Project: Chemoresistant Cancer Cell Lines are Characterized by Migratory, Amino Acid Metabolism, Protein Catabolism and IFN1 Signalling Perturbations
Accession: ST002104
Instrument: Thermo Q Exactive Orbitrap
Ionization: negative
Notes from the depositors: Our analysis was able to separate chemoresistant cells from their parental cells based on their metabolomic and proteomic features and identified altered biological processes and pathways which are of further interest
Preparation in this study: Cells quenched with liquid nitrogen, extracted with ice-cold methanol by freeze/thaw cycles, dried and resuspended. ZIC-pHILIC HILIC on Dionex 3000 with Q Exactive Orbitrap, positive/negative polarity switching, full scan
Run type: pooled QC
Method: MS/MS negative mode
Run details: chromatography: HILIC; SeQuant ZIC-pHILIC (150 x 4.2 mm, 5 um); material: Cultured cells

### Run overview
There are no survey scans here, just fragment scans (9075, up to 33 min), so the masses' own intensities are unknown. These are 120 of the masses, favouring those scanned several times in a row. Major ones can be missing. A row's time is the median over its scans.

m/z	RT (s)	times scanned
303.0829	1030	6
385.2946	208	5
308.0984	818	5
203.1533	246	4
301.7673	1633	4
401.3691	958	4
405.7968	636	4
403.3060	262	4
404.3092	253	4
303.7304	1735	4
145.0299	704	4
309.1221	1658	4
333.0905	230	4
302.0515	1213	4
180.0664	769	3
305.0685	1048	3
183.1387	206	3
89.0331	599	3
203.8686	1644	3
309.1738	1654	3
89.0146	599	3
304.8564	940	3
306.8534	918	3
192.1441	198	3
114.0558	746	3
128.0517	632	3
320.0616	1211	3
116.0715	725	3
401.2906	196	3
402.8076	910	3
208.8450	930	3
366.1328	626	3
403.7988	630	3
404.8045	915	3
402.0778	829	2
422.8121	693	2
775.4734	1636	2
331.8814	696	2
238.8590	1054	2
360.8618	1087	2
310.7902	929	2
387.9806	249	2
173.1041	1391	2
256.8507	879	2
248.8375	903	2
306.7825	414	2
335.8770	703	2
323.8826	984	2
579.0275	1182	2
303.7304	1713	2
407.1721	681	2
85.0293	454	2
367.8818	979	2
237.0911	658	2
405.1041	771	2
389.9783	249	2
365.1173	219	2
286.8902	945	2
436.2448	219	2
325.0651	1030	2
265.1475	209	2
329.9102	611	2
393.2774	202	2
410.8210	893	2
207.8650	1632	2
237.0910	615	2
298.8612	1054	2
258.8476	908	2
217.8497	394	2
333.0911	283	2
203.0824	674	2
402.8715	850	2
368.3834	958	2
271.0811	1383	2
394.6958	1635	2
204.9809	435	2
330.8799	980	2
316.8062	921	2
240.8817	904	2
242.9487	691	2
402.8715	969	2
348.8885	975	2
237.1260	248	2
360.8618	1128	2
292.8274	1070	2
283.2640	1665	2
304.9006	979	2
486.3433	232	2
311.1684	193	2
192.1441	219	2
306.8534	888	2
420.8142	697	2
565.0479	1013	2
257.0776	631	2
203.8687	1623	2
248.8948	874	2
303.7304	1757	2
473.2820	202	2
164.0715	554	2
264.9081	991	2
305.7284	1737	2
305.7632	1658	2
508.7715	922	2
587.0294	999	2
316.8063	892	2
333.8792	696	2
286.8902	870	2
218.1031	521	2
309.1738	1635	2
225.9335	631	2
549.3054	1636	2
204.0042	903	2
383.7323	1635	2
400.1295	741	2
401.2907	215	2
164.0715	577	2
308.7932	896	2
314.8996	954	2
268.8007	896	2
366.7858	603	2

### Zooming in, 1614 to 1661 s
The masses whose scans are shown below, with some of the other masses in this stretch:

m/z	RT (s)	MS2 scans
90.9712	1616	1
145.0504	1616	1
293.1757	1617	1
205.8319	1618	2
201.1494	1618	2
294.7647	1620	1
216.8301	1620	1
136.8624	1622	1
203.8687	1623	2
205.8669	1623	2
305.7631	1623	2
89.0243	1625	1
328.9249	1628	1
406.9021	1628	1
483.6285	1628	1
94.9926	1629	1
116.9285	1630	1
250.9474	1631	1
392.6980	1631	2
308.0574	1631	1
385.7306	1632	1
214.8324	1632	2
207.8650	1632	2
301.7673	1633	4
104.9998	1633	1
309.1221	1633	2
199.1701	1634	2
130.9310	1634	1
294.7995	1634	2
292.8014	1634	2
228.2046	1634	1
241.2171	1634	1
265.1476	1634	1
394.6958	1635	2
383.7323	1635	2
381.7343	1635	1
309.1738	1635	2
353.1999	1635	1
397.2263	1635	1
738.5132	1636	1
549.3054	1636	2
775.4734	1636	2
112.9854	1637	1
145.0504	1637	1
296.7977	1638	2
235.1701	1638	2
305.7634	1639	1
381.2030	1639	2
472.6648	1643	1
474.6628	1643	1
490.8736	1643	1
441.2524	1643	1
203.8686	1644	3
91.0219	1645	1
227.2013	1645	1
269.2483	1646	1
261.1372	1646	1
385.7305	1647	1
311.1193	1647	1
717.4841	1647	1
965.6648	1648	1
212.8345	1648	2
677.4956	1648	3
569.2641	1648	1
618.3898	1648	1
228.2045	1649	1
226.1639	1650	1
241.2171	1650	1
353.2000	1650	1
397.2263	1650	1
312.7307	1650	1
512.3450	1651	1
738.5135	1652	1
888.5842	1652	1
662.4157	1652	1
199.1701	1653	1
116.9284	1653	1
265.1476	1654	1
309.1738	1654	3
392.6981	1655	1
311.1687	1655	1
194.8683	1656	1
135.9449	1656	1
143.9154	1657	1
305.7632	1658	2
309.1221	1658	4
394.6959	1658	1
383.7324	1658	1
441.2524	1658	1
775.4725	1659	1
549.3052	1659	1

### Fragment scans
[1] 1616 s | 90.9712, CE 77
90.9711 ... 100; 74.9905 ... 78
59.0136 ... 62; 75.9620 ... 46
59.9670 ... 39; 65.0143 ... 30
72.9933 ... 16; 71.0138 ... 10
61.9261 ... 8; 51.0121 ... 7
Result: No confident formula. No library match.

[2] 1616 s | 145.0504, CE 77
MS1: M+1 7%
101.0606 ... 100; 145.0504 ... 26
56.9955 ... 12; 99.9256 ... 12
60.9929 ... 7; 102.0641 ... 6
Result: Ion formula C6H9O4-; adduct and structure open. Confidence 1.00.
Assigned peaks:
- 145.0504 C6H9O4- precursor
- 101.0606 C5H9O2-
- 60.9929 CHO3-

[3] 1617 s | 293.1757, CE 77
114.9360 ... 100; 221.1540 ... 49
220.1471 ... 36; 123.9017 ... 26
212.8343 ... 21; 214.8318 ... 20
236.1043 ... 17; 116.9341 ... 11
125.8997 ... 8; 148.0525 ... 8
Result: Ion formula C17H25O4-; adduct and structure open. Much of the strong signal is not assigned to this ion. The spectrum may be mixed.

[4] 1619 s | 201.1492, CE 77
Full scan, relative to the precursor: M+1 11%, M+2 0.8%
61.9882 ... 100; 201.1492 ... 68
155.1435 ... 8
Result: Best ion formula, uncertain: C11H21O3-. Much of the strong signal is not assigned to this ion.

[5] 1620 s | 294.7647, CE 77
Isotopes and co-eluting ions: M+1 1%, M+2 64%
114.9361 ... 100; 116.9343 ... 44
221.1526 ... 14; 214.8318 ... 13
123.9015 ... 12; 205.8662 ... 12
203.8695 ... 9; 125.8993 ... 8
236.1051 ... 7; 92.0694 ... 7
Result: Reads as inorganic or metal-containing ion. Confidence 0.80.

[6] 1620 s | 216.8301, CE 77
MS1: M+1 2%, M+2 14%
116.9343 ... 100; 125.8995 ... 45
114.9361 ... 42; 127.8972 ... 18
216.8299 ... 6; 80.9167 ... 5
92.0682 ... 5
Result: Reads as inorganic or metal-containing ion. Confidence 0.80.

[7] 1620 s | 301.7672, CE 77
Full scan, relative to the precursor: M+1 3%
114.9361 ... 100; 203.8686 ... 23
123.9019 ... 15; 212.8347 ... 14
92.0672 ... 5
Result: Reads as inorganic or metal-containing ion. Confidence 0.80.

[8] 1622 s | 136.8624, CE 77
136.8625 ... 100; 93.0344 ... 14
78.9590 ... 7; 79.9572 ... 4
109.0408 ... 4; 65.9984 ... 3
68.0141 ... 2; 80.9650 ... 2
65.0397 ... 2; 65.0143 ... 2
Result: No confident formula. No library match.

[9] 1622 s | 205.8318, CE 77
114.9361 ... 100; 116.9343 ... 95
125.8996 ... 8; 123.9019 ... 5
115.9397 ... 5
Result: Reads as inorganic or metal-containing ion. Confidence 0.65. The spectrum may be mixed.

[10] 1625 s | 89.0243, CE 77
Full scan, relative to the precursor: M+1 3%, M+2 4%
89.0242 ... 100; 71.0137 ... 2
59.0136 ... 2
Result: [M-H]- of C3H6O3; a weak lead is Glyceraldehyde, O=CC(O)CO or something close to it. Confidence 0.53.
Assigned peaks:
- 89.0242 C3H5O3- precursor
- 71.0137 C3H3O2-
- 59.0136 C2H3O2-

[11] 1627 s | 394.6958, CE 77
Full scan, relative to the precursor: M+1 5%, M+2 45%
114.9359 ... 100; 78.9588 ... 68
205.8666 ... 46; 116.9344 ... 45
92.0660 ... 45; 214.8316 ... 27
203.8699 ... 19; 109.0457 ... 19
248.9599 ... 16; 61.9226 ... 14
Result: Reads as inorganic or metal-containing ion. Confidence 0.65.

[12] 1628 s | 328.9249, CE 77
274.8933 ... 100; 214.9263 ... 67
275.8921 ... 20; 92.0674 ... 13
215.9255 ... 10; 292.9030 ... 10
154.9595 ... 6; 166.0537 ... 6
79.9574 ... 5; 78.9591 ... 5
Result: Reads as inorganic or metal-containing ion. Confidence 0.65.

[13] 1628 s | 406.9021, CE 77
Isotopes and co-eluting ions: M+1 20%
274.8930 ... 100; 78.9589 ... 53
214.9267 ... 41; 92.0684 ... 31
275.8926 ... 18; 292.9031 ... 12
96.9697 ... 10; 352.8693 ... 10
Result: Reads as inorganic or metal-containing ion. Confidence 0.65.

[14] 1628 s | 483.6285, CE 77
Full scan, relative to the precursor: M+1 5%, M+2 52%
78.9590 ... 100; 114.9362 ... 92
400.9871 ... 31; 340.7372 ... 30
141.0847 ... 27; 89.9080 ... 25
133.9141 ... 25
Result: Reads as inorganic or metal-containing ion. Confidence 0.65.

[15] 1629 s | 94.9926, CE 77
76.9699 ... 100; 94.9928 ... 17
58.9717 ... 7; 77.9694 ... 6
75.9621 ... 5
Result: Reads as inorganic or metal-containing ion. Confidence 0.80. The spectrum may be mixed.

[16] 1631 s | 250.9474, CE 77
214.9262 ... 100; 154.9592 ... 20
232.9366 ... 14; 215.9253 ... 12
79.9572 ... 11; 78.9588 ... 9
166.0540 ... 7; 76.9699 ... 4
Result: Reads as inorganic or metal-containing ion. Confidence 0.80.

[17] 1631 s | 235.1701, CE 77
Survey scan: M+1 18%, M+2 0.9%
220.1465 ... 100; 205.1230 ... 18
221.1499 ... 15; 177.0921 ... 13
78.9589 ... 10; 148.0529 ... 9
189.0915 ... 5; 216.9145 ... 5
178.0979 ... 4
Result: C15H23O2-; most likely C15H24O2 as [M-H]-. No structure assigned. Confidence 0.99.
Assigned peaks:
- 220.1465 C14H20O2-•
- 205.1230 C13H17O2-
- 177.0921 C11H13O2-
Chance of each structure for C15H24O2 [M-H]-:
- 2,6-di-tert-butyl-4-methoxyphenol, COc1cc(C(C)(C)C)c(O)c(C(C)(C)C)c1 0.07
- 2,5-Di-tert-butyl-4-methoxyphenol, COc1cc(C(C)(C)C)c(O)cc1C(C)(C)C 0.06
- 2,3-dibutyl-4-methoxyphenol, CCCCc1c(O)ccc(OC)c1CCCC 0.04
- 2,5-dibutyl-4-methoxyphenol, CCCCc1cc(OC)c(CCCC)cc1O 0.03
- other 0.80

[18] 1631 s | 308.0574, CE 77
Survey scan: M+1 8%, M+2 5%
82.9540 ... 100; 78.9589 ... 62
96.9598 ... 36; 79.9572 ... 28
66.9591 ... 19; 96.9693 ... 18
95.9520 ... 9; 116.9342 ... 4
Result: Reads as inorganic or metal-containing ion. Confidence 0.65.

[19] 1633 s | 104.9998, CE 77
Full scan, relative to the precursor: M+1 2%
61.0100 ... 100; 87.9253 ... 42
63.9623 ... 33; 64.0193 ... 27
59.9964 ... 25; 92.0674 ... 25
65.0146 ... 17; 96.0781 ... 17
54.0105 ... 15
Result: Neutral losses: CO2 to 61.0100. No confident formula. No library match.

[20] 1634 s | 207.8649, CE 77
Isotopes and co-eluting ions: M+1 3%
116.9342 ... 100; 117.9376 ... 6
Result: Reads as inorganic or metal-containing ion. Confidence 0.80.

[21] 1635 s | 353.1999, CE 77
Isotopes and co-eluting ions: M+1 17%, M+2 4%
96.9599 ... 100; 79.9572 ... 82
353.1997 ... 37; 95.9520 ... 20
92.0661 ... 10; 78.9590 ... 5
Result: Formula C16H34O6S ([M-H]-), rings plus double bonds: 0. No structure assigned.
Assigned peaks:
- 353.1997 C16H33O6S- precursor
- 96.9599 HO4S-

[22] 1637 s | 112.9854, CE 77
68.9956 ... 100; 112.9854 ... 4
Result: [M-H]- of C2HF3O2; best candidate, uncertain: Trifluoroacetic acid, O=C(O)C(F)(F)F. Confidence 0.63.
Assigned peaks:
- 112.9854 C2F3O2- precursor
- 68.9956 CF3-
Chance of each structure for C2HF3O2 [M-H]-:
- Trifluoroacetic acid, O=C(O)C(F)(F)F 0.63
- 2,2-difluoro-2-hydroxyacetyl fluoride, O=C(F)C(O)(F)F 0.06
- 3,3,4-trifluorodioxetane, FC1OOC1(F)F 0.04
- other 0.27

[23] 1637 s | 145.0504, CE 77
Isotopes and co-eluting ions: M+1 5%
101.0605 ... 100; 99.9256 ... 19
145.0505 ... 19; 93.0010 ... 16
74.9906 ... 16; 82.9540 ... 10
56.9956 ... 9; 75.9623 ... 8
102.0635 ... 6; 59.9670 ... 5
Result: Ion formula C6H9O4-; adduct and structure open. Confidence 1.00.
Assigned peaks:
- 145.0505 C6H9O4- precursor
- 101.0605 C5H9O2-

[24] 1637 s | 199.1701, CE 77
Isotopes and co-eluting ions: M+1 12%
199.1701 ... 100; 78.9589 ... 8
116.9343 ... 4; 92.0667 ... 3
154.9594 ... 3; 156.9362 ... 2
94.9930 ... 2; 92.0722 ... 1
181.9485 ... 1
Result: Ion formula C12H23O2-; adduct and structure open.

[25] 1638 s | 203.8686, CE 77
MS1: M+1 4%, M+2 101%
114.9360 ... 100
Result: Reads as inorganic or metal-containing ion. Confidence 0.80.

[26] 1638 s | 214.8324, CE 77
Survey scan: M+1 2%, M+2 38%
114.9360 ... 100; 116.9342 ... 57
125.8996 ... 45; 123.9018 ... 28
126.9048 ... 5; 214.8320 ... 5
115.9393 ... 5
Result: Reads as inorganic or metal-containing ion. Confidence 0.80.

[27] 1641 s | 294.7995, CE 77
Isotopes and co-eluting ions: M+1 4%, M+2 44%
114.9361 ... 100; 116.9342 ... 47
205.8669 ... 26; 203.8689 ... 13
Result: Reads as inorganic or metal-containing ion. Confidence 0.80.

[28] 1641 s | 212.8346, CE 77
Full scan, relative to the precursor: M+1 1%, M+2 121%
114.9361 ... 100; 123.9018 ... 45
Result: Reads as inorganic or metal-containing ion. Confidence 0.80.

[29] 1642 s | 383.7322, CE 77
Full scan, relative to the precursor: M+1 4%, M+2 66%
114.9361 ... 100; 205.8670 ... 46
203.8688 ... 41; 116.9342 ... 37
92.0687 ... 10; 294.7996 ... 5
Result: Reads as inorganic or metal-containing ion. Confidence 0.80.

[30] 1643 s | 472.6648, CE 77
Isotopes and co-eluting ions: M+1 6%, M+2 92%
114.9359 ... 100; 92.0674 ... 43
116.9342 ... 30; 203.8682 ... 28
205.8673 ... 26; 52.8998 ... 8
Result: Reads as inorganic or metal-containing ion. Confidence 0.65.

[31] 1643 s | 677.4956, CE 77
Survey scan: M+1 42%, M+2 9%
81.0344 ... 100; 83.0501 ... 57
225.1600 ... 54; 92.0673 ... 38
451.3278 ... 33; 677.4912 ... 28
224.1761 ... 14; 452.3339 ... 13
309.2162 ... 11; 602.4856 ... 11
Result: Best ion formula, uncertain: C36H65N6O6-. Confidence 0.81.
Assigned peaks:
- 677.4912 C36H65N6O6- precursor
- 451.3278 C24H43N4O4-
- 309.2162 C15H27N5O2-•
- 225.1600 C12H21N2O2-
- 224.1761 C12H22N3O-
- 83.0501 C5H7O-
- 81.0344 C5H5O-

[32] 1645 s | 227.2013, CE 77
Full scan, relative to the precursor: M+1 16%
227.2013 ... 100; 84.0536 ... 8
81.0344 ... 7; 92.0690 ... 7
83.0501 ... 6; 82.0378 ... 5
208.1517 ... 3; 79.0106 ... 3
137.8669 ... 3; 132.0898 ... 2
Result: C14H27O2-; most likely C14H28O2 as [M-H]-. No structure assigned.

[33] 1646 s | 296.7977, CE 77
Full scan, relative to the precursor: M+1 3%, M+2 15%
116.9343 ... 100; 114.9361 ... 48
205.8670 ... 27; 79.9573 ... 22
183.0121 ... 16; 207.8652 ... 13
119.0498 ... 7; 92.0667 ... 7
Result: Reads as inorganic or metal-containing ion. Confidence 0.80.

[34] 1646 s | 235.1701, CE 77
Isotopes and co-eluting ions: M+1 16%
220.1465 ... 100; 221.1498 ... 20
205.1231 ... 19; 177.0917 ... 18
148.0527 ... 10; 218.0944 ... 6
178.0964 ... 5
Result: C15H23O2-; most likely C15H24O2 as [M-H]-. No structure assigned. Confidence 0.98.
Assigned peaks:
- 220.1465 C14H20O2-•
- 205.1231 C13H17O2-
- 177.0917 C11H13O2-
Chance of each structure for C15H24O2 [M-H]-:
- 2,6-di-tert-butyl-4-methoxyphenol, COc1cc(C(C)(C)C)c(O)c(C(C)(C)C)c1 0.07
- 2,5-Di-tert-butyl-4-methoxyphenol, COc1cc(C(C)(C)C)c(O)cc1C(C)(C)C 0.06
- 2,3-dibutyl-4-methoxyphenol, CCCCc1c(O)ccc(OC)c1CCCC 0.04
- 2,5-dibutyl-4-methoxyphenol, CCCCc1cc(OC)c(CCCC)cc1O 0.03
- other 0.80

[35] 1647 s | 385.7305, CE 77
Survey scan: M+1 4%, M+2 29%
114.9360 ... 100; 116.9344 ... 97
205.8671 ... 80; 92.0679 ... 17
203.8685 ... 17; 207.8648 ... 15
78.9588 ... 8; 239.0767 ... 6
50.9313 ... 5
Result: Reads as inorganic or metal-containing ion. Confidence 0.80.

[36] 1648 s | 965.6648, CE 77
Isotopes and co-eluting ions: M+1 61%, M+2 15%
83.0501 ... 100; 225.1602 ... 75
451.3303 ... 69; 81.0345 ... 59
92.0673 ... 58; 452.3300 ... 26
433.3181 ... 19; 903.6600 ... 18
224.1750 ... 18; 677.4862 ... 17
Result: No confident formula. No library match.

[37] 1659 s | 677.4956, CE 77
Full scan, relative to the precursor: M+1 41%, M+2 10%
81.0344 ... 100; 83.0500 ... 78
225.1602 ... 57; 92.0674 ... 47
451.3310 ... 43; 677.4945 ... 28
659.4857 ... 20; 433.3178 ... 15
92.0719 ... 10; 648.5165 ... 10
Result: Best ion formula, uncertain: C36H65N6O6-. Confidence 0.81.
Assigned peaks:
- 677.4945 C36H65N6O6- precursor
- 659.4857 C36H63N6O5-
- 433.3178 C24H41N4O3-
- 225.1602 C12H21N2O2-
- 92.0719 C3H10NO2-
- 83.0500 C5H7O-
- 81.0344 C5H5O-

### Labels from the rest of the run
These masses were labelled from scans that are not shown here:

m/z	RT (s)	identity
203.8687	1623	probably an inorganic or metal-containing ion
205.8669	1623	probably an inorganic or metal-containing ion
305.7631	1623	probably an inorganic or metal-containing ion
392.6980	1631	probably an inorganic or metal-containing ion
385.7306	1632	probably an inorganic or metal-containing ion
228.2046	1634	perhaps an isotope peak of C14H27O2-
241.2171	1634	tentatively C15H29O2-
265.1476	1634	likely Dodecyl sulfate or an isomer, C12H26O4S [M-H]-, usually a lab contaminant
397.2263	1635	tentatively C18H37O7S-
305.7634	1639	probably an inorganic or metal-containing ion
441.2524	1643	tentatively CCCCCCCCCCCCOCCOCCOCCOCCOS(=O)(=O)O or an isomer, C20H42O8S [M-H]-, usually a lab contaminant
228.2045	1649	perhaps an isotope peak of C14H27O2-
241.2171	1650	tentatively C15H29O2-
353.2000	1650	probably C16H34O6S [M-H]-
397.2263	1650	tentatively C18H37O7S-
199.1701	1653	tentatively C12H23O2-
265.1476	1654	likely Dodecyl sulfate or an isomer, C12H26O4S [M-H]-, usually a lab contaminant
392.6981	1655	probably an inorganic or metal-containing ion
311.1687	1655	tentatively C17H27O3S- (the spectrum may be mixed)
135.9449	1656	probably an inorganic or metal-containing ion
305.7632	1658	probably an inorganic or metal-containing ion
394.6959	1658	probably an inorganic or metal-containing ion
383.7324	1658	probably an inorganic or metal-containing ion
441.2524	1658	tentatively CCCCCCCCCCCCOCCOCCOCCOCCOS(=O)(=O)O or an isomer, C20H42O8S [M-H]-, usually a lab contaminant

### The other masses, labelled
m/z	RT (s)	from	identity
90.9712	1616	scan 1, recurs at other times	no label (perhaps background, or a peak's tail)
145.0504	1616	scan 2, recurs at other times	C6H9O4- (perhaps background, or a peak's tail)
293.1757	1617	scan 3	probably C17H25O4- (the spectrum may be mixed)
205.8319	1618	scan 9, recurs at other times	probably an inorganic or metal-containing ion (perhaps background, or a peak's tail)
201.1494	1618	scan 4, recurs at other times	tentatively C11H21O3- (the spectrum may be mixed) (perhaps background, or a peak's tail)
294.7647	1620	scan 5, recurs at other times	probably an inorganic or metal-containing ion (perhaps background, or a peak's tail)
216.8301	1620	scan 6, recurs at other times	probably an inorganic or metal-containing ion (perhaps background, or a peak's tail)
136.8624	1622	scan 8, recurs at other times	no label (perhaps background, or a peak's tail)
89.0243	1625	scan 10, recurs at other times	tentatively Glyceraldehyde or an isomer, C3H6O3 [M-H]- (perhaps background, or a peak's tail)
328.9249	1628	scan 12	probably an inorganic or metal-containing ion
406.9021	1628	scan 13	probably an inorganic or metal-containing ion
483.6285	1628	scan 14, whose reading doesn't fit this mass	no label
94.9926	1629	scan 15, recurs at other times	probably an inorganic or metal-containing ion (perhaps background, or a peak's tail)
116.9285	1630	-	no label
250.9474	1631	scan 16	probably an inorganic or metal-containing ion
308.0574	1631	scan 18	probably an inorganic or metal-containing ion
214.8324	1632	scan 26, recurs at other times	probably an inorganic or metal-containing ion (perhaps background, or a peak's tail)
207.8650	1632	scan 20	probably an inorganic or metal-containing ion
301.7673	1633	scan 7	probably an inorganic or metal-containing ion
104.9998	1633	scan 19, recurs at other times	no label (perhaps background, or a peak's tail)
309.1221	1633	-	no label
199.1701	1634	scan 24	probably C12H23O2-
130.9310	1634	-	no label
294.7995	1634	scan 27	probably an inorganic or metal-containing ion
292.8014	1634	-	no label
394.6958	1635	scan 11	probably an inorganic or metal-containing ion
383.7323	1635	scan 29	probably an inorganic or metal-containing ion
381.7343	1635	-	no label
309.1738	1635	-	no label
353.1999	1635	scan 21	probably C16H34O6S [M-H]-
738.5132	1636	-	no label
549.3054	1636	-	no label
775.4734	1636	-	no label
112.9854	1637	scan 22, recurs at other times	tentatively Trifluoroacetic acid, C2HF3O2 [M-H]-, usually a lab contaminant (perhaps background, or a peak's tail)
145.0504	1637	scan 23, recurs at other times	C6H9O4- (perhaps background, or a peak's tail)
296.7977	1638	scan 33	probably an inorganic or metal-containing ion
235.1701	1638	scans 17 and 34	probably C15H24O2 [M-H]-
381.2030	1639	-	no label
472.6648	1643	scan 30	probably an inorganic or metal-containing ion
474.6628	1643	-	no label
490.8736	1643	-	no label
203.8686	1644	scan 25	probably an inorganic or metal-containing ion
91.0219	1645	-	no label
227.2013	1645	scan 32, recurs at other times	probably C14H28O2 [M-H]- (perhaps background, or a peak's tail)
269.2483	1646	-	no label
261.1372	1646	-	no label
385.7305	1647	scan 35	probably an inorganic or metal-containing ion
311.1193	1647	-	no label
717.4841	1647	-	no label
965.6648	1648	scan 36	no label
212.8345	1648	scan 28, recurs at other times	probably an inorganic or metal-containing ion (perhaps background, or a peak's tail)
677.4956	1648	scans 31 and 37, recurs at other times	tentatively C36H65N6O6- (perhaps background, or a peak's tail)
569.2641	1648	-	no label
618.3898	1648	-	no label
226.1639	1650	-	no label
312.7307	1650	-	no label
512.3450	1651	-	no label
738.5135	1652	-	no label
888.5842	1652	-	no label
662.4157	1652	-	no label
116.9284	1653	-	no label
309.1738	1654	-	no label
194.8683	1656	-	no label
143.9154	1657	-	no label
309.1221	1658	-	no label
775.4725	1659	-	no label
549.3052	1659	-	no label